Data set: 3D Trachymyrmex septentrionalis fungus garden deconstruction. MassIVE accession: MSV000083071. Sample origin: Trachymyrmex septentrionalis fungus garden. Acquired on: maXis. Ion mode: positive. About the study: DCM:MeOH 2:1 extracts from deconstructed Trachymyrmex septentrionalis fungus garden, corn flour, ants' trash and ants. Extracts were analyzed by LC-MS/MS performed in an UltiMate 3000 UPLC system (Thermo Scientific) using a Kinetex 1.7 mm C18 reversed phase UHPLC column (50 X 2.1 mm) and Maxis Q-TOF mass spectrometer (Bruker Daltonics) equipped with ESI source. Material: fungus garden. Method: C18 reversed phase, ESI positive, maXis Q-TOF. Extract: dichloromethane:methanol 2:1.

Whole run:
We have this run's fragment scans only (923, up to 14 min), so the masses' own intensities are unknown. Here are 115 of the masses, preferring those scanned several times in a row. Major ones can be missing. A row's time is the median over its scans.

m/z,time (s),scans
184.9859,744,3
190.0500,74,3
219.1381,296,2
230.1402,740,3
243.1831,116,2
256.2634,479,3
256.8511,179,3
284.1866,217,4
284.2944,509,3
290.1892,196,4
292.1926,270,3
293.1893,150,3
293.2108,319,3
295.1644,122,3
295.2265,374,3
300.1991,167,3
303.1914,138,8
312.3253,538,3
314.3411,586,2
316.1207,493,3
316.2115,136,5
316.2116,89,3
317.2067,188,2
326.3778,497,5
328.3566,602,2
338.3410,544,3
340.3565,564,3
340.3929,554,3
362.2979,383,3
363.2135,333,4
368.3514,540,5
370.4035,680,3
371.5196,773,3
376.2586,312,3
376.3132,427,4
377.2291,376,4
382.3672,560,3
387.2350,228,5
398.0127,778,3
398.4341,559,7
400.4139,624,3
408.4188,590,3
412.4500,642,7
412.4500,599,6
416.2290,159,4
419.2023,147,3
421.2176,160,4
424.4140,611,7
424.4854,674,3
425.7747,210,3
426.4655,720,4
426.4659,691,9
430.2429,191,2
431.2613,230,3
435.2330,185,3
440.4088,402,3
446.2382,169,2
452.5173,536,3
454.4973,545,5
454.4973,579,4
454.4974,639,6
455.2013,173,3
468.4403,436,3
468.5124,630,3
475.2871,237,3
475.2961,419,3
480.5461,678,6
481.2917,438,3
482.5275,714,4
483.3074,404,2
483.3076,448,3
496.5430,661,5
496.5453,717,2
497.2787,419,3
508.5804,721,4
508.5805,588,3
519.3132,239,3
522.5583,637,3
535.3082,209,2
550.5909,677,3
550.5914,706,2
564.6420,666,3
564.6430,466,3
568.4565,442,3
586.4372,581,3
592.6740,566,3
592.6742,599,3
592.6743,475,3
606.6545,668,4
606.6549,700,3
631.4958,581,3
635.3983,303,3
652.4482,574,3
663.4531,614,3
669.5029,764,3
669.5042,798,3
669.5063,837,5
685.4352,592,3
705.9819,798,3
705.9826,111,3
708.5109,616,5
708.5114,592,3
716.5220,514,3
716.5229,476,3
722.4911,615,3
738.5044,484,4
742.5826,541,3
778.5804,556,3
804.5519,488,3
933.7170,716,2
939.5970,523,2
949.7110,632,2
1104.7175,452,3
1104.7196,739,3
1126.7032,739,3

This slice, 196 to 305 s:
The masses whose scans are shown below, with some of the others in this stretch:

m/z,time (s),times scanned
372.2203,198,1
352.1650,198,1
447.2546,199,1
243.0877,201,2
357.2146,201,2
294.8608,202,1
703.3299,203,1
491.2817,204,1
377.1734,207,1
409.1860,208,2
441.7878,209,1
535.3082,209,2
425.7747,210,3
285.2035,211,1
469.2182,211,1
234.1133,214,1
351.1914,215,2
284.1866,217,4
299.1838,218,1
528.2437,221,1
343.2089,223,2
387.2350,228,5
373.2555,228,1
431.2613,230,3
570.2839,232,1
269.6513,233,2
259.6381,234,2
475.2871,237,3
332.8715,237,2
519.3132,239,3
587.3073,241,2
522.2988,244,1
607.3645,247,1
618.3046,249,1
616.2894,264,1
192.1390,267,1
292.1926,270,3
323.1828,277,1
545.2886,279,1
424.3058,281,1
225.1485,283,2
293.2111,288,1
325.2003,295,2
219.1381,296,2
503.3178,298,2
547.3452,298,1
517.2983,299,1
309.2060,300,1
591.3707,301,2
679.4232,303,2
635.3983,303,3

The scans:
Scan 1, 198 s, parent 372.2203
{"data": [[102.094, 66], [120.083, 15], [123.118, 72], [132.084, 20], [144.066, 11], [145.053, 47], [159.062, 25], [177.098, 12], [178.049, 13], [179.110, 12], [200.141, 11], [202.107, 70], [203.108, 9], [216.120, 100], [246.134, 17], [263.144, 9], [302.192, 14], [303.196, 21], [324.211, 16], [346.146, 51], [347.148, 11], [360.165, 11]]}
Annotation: Fragments with one fitting formula: 144.066 C6H10NO3+, 123.118 C9H15+.

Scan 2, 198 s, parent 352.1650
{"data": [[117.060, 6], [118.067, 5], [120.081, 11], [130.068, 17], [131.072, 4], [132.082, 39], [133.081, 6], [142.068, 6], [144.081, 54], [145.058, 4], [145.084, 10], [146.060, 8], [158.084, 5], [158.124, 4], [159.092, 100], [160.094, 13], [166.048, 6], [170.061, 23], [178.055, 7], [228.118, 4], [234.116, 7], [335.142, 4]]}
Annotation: Assigned ions: 170.061 C11H8NO+, 159.092 C10H11N2+, 146.060 C9H8NO+, 144.081 C10H10N+, 132.082 C9H10N+, 120.081 C8H10N+. C20H21N3O3, [M+H]+: Trp-Phe or an isomer (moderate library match). NC(Cc1c[nH]c2ccccc12)C(=O)NC(Cc1ccccc1)C(=O)O

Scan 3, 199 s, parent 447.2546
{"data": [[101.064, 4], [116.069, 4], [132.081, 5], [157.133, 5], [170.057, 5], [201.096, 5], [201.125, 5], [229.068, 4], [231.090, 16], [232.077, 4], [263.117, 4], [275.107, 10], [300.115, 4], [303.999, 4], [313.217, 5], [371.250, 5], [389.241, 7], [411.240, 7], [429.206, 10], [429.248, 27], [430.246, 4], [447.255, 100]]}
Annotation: Losses from the precursor: H2O to 429.248. Ion formula probably C20H40NaO9+. A better scan would help confirm this.

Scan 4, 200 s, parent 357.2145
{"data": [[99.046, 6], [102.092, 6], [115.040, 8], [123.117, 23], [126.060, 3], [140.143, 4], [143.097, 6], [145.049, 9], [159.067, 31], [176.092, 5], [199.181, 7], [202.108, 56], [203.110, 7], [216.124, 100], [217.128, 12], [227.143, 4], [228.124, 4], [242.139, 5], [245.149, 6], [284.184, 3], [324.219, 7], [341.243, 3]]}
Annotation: Likely magnesium adduct ion: MgC17H34N2O2Cl+.

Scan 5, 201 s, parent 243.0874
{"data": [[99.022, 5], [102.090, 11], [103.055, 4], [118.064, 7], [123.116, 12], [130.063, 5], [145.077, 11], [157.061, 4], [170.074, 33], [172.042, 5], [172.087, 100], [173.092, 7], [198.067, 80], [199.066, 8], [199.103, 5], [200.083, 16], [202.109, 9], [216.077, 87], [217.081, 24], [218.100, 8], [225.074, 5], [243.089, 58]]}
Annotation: Losses from the precursor: HCN to 216.077, HNCO to 200.083, CH3NO to 198.067. Assigned ions: 216.077 C11H10N3O2+, 200.083 C11H10N3O+, 198.067 C11H8N3O+, 172.087 C10H10N3+. Likely lumichrome, Cc1cc2nc3[nH]c(=O)[nH]c(=O)c3nc2cc1C (C12H10N4O2, [M+H]+). Likely class: Pteridines and derivatives.
Structure candidates for C12H10N4O2 [M+H]+, most likely first:
lumichrome, Cc1cc2nc3[nH]c(=O)[nH]c(=O)c3nc2cc1C: 0.85
something else: 0.15

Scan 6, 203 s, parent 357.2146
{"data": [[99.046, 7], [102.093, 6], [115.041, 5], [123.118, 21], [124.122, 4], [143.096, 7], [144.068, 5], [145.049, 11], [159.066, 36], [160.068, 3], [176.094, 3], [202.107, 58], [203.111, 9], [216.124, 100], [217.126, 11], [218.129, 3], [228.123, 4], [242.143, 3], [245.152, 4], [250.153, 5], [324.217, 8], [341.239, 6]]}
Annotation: Likely magnesium adduct ion: MgC17H34N2O2Cl+.

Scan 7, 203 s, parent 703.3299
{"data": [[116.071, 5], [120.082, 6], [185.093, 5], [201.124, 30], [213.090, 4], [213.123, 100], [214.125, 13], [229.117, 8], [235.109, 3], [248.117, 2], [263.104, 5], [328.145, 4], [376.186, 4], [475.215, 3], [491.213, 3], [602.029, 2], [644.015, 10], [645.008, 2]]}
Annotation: Fragment formulas: 201.124 C9H17N2O3+, 120.082 C8H10N+. Ion C33H47N6O11+, likely [M+H]+ of C33H46N6O11; structure open.

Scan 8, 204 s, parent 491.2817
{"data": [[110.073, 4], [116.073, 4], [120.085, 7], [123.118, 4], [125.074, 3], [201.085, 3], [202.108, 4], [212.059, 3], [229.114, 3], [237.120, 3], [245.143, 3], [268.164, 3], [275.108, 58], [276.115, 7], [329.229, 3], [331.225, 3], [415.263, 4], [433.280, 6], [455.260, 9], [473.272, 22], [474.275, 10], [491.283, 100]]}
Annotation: Losses from the precursor: H2O to 473.272. Fragments with one fitting formula: 123.118 C9H15+.

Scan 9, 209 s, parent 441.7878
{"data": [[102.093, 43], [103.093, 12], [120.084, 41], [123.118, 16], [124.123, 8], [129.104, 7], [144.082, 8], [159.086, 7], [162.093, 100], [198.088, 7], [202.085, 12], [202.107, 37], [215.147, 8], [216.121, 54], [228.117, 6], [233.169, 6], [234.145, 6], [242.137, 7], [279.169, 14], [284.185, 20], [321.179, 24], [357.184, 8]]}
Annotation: Fragments with one fitting formula: 144.082 C10H10N+, 129.104 C6H13N2O+, 123.118 C9H15+.

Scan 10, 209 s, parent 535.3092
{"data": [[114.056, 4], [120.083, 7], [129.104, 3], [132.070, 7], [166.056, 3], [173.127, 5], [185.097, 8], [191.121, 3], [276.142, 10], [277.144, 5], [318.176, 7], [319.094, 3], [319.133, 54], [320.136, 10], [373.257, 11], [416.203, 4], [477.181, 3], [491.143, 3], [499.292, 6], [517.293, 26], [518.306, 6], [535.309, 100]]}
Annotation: Losses from the precursor: 2 H2O to 499.292, C6H10O5 to 373.257. Fragments with one fitting formula: 114.056 C5H8NO2+.

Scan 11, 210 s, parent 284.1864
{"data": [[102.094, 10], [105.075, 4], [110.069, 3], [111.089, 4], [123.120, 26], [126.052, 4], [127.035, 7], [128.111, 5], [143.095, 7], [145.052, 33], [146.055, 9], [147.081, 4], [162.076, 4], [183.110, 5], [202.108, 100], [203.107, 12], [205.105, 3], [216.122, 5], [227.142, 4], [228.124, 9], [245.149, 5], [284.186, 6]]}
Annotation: The ion is C15H26NO4+. A better scan would help confirm this.

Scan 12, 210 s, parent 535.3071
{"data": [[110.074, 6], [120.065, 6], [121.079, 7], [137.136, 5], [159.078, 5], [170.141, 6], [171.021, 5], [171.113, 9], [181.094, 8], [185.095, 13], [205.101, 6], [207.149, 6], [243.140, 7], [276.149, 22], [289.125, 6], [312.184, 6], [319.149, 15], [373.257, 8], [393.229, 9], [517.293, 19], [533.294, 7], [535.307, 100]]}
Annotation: Losses from the precursor: C6H10O5 to 373.257. Fragments with one fitting formula: 120.065 C4H10NO3+.

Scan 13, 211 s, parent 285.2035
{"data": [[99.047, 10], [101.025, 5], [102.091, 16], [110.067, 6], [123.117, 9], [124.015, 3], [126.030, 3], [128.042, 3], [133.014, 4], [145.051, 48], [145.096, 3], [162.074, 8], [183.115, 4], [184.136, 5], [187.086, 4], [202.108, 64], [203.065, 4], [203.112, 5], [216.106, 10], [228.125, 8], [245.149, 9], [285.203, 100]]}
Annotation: No confident match or formula.

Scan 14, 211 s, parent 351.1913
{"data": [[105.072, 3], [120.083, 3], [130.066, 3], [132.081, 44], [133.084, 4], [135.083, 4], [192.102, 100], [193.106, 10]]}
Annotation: Fragments: 192.102 C11H14NO2+, 132.081 C9H10N+. Tentatively CC(C)CC(NC(=O)C(Cc1ccccc1)NCCC(=O)O)C(=O)O or a related isomer (C18H26N2O5, [M+H]+).
Structure candidates for C18H26N2O5 [M+H]+, most likely first:
CC(C)CC(NC(=O)C(Cc1ccccc1)NCCC(=O)O)C(=O)O: 0.37
something else: 0.63

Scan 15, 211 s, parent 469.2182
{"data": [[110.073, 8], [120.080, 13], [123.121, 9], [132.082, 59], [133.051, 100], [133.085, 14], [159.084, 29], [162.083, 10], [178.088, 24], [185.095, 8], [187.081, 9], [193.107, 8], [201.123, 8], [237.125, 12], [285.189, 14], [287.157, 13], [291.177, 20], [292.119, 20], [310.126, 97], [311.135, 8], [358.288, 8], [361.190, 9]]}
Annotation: Fragments with one fitting formula: 132.082 C9H10N+.

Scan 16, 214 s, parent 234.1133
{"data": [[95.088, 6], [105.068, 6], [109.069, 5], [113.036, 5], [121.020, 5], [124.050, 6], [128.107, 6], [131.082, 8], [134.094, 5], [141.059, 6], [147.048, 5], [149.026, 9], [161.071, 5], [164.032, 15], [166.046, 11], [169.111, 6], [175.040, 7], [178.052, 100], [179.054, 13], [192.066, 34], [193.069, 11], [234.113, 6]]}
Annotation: Losses from the precursor: C3H6 to 192.066, C4H8 to 178.052. Assigned product ions: 192.066 C10H10NO3+, 178.052 C9H8NO3+, 175.040 C10H7O3+. Ion formula probably C13H16NO3+.

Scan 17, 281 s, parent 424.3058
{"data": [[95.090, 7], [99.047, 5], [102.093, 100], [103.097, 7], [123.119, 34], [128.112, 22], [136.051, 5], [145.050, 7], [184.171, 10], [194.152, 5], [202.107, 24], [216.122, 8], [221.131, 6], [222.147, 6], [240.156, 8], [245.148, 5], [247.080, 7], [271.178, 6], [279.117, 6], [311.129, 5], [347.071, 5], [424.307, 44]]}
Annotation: Fragments: 202.107 C9H16NO4+, 184.171 C11H22NO+, 145.050 C6H9O4+. Ion formula probably C24H42NO5+. Some main peaks are unassigned, so the spectrum may be mixed.

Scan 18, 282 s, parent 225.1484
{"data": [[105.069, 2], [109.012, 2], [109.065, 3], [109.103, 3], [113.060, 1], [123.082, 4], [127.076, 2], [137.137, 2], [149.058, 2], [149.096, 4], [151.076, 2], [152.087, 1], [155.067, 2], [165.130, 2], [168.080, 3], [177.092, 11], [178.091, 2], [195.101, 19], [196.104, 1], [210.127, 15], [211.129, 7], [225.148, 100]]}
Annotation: Ion formula probably C13H21O3+. A better scan would help confirm this.

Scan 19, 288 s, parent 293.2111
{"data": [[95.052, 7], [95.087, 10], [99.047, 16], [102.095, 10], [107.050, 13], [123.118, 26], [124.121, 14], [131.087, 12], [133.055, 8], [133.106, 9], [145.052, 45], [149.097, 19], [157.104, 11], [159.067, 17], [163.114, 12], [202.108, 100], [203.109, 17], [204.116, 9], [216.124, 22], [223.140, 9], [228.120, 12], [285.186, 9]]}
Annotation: Peaks explained: 149.097 C10H13O+, 123.118 C9H15+, 107.050 C7H7O+. Ion formula probably C18H29O3+. Some main peaks are unassigned, so the spectrum may be mixed.

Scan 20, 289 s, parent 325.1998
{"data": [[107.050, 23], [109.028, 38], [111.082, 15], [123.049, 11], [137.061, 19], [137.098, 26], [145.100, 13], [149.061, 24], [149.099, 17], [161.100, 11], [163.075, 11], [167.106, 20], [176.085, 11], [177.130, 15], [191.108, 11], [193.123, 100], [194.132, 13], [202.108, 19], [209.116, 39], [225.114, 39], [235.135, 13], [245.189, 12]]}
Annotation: Assigned ions: 225.114 C12H17O4+, 193.123 C12H17O2+. Ion C18H29O5+, likely [M+H]+ of C18H28O5; structure open.
Structure candidates for C18H28O5 [M+H]+, most likely first:
CC(C)(C)c1ccc2c(c1)OCCOCCOCCOCCO2: 0.44
3-[2-methoxy-4-(3-methoxypropoxy)phenyl]heptanoic acid, CCCCC(CC(=O)O)c1ccc(OCCCOC)cc1OC: 0.04
something else: 0.52

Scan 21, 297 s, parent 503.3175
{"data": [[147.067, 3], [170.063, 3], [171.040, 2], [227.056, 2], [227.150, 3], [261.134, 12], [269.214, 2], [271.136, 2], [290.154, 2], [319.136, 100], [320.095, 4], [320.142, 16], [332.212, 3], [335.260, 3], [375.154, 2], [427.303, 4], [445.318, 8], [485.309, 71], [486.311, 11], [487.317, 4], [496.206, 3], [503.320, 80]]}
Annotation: Losses from the precursor: H2O to 485.309. Assigned ions: 485.309 C24H46NaO8+, 319.136 C12H24NaO8+, 261.134 C12H21O6+. Ion C24H48NaO9+, likely [M+Na]+ of C24H48O9; structure open.

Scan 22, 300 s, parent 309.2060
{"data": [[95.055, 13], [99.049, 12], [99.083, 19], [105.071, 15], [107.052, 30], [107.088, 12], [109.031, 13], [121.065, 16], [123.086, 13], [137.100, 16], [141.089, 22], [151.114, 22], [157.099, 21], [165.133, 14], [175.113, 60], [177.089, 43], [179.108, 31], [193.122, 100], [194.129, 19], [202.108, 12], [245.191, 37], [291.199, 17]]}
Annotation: Losses from the precursor: CH2O2 + H2O to 245.191. Peaks explained: 245.191 C17H25O+, 193.122 C12H17O2+, 179.108 C11H15O2+, 175.113 C12H15O+. The ion is C18H29O4+. Some main peaks are unassigned, so the spectrum may be mixed.

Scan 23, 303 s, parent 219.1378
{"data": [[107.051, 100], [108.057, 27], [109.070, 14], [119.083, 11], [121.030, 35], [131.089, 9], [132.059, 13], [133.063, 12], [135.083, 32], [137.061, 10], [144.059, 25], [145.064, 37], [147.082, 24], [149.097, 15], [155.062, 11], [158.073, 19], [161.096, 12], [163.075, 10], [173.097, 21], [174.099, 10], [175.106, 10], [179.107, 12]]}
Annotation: Losses from the precursor: C2H6O to 173.097, C4H8 to 163.075. The ion is C14H19O2+. A better scan would help confirm this. Some main peaks are unassigned, so the spectrum may be mixed.

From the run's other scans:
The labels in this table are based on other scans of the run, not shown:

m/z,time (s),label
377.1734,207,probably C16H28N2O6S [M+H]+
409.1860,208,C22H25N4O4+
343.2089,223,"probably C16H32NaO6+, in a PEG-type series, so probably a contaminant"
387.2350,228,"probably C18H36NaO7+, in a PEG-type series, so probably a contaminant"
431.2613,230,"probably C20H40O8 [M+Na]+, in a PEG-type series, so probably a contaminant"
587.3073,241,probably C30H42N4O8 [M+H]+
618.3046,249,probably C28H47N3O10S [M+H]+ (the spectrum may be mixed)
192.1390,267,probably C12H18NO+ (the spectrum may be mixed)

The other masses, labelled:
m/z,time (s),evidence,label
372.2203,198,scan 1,unlabelled
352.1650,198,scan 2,"tentatively Trp-Phe or an isomer, C20H21N3O3 [M+H]+"
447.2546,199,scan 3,tentatively C20H40NaO9+
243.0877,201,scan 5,"likely lumichrome, C12H10N4O2 [M+H]+"
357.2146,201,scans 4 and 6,probably a magnesium adduct ion
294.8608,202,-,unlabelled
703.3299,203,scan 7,probably C33H46N6O11 [M+H]+
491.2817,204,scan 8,unlabelled
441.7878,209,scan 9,unlabelled
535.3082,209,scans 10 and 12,unlabelled
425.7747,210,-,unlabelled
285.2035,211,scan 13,unlabelled
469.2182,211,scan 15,unlabelled
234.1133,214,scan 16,tentatively C13H16NO3+
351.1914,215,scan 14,"tentatively CC(C)CC(NC(=O)C(Cc1ccccc1)NCCC(=O)O)C(=O)O or an isomer, C18H26N2O5 [M+H]+"
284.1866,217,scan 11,probably C15H26NO4+
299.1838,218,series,"likely a PEG-type polymer or detergent, one of a series 44.026 Da apart in neutral mass"
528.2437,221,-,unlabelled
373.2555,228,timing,"probably [M+H-2H2O]+ of the molecule that gives 431.2613 (C20H40O8), in a PEG-type series, so probably a contaminant"
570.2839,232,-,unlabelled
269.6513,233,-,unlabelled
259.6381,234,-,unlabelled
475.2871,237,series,"likely a PEG-type polymer or detergent, one of a series 44.026 Da apart in neutral mass"
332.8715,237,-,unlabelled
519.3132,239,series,"likely a PEG-type polymer or detergent, one of a series 44.026 Da apart in neutral mass"
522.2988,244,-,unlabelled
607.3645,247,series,"likely a PEG-type polymer or detergent, one of a series 44.026 Da apart in neutral mass"
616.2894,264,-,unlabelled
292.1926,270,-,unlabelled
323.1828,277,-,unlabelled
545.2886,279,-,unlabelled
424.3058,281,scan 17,tentatively C24H42NO5+ (the spectrum may be mixed)
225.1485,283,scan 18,tentatively C13H21O3+
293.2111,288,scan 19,tentatively C18H29O3+ (the spectrum may be mixed)
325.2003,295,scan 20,probably C18H28O5 [M+H]+
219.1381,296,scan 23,probably C14H19O2+ (the spectrum may be mixed)
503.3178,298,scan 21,"probably C24H48O9 [M+Na]+, in a PEG-type series, so probably a contaminant"
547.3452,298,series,"likely a PEG-type polymer or detergent, one of a series 44.026 Da apart in neutral mass"
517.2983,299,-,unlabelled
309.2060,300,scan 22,probably C18H29O4+ (the spectrum may be mixed)
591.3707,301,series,"likely a PEG-type polymer or detergent, one of a series 44.026 Da apart in neutral mass"
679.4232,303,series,"likely a PEG-type polymer or detergent, one of a series 44.026 Da apart in neutral mass"
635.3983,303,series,"likely a PEG-type polymer or detergent, one of a series 44.026 Da apart in neutral mass"

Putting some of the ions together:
- At 230 s, 2 masses probably come from one molecule, C20H40O8, in a PEG-type series, so probably a contaminant: 431.2613 [M+Na]+ and 373.2555 [M+H-2H2O]+.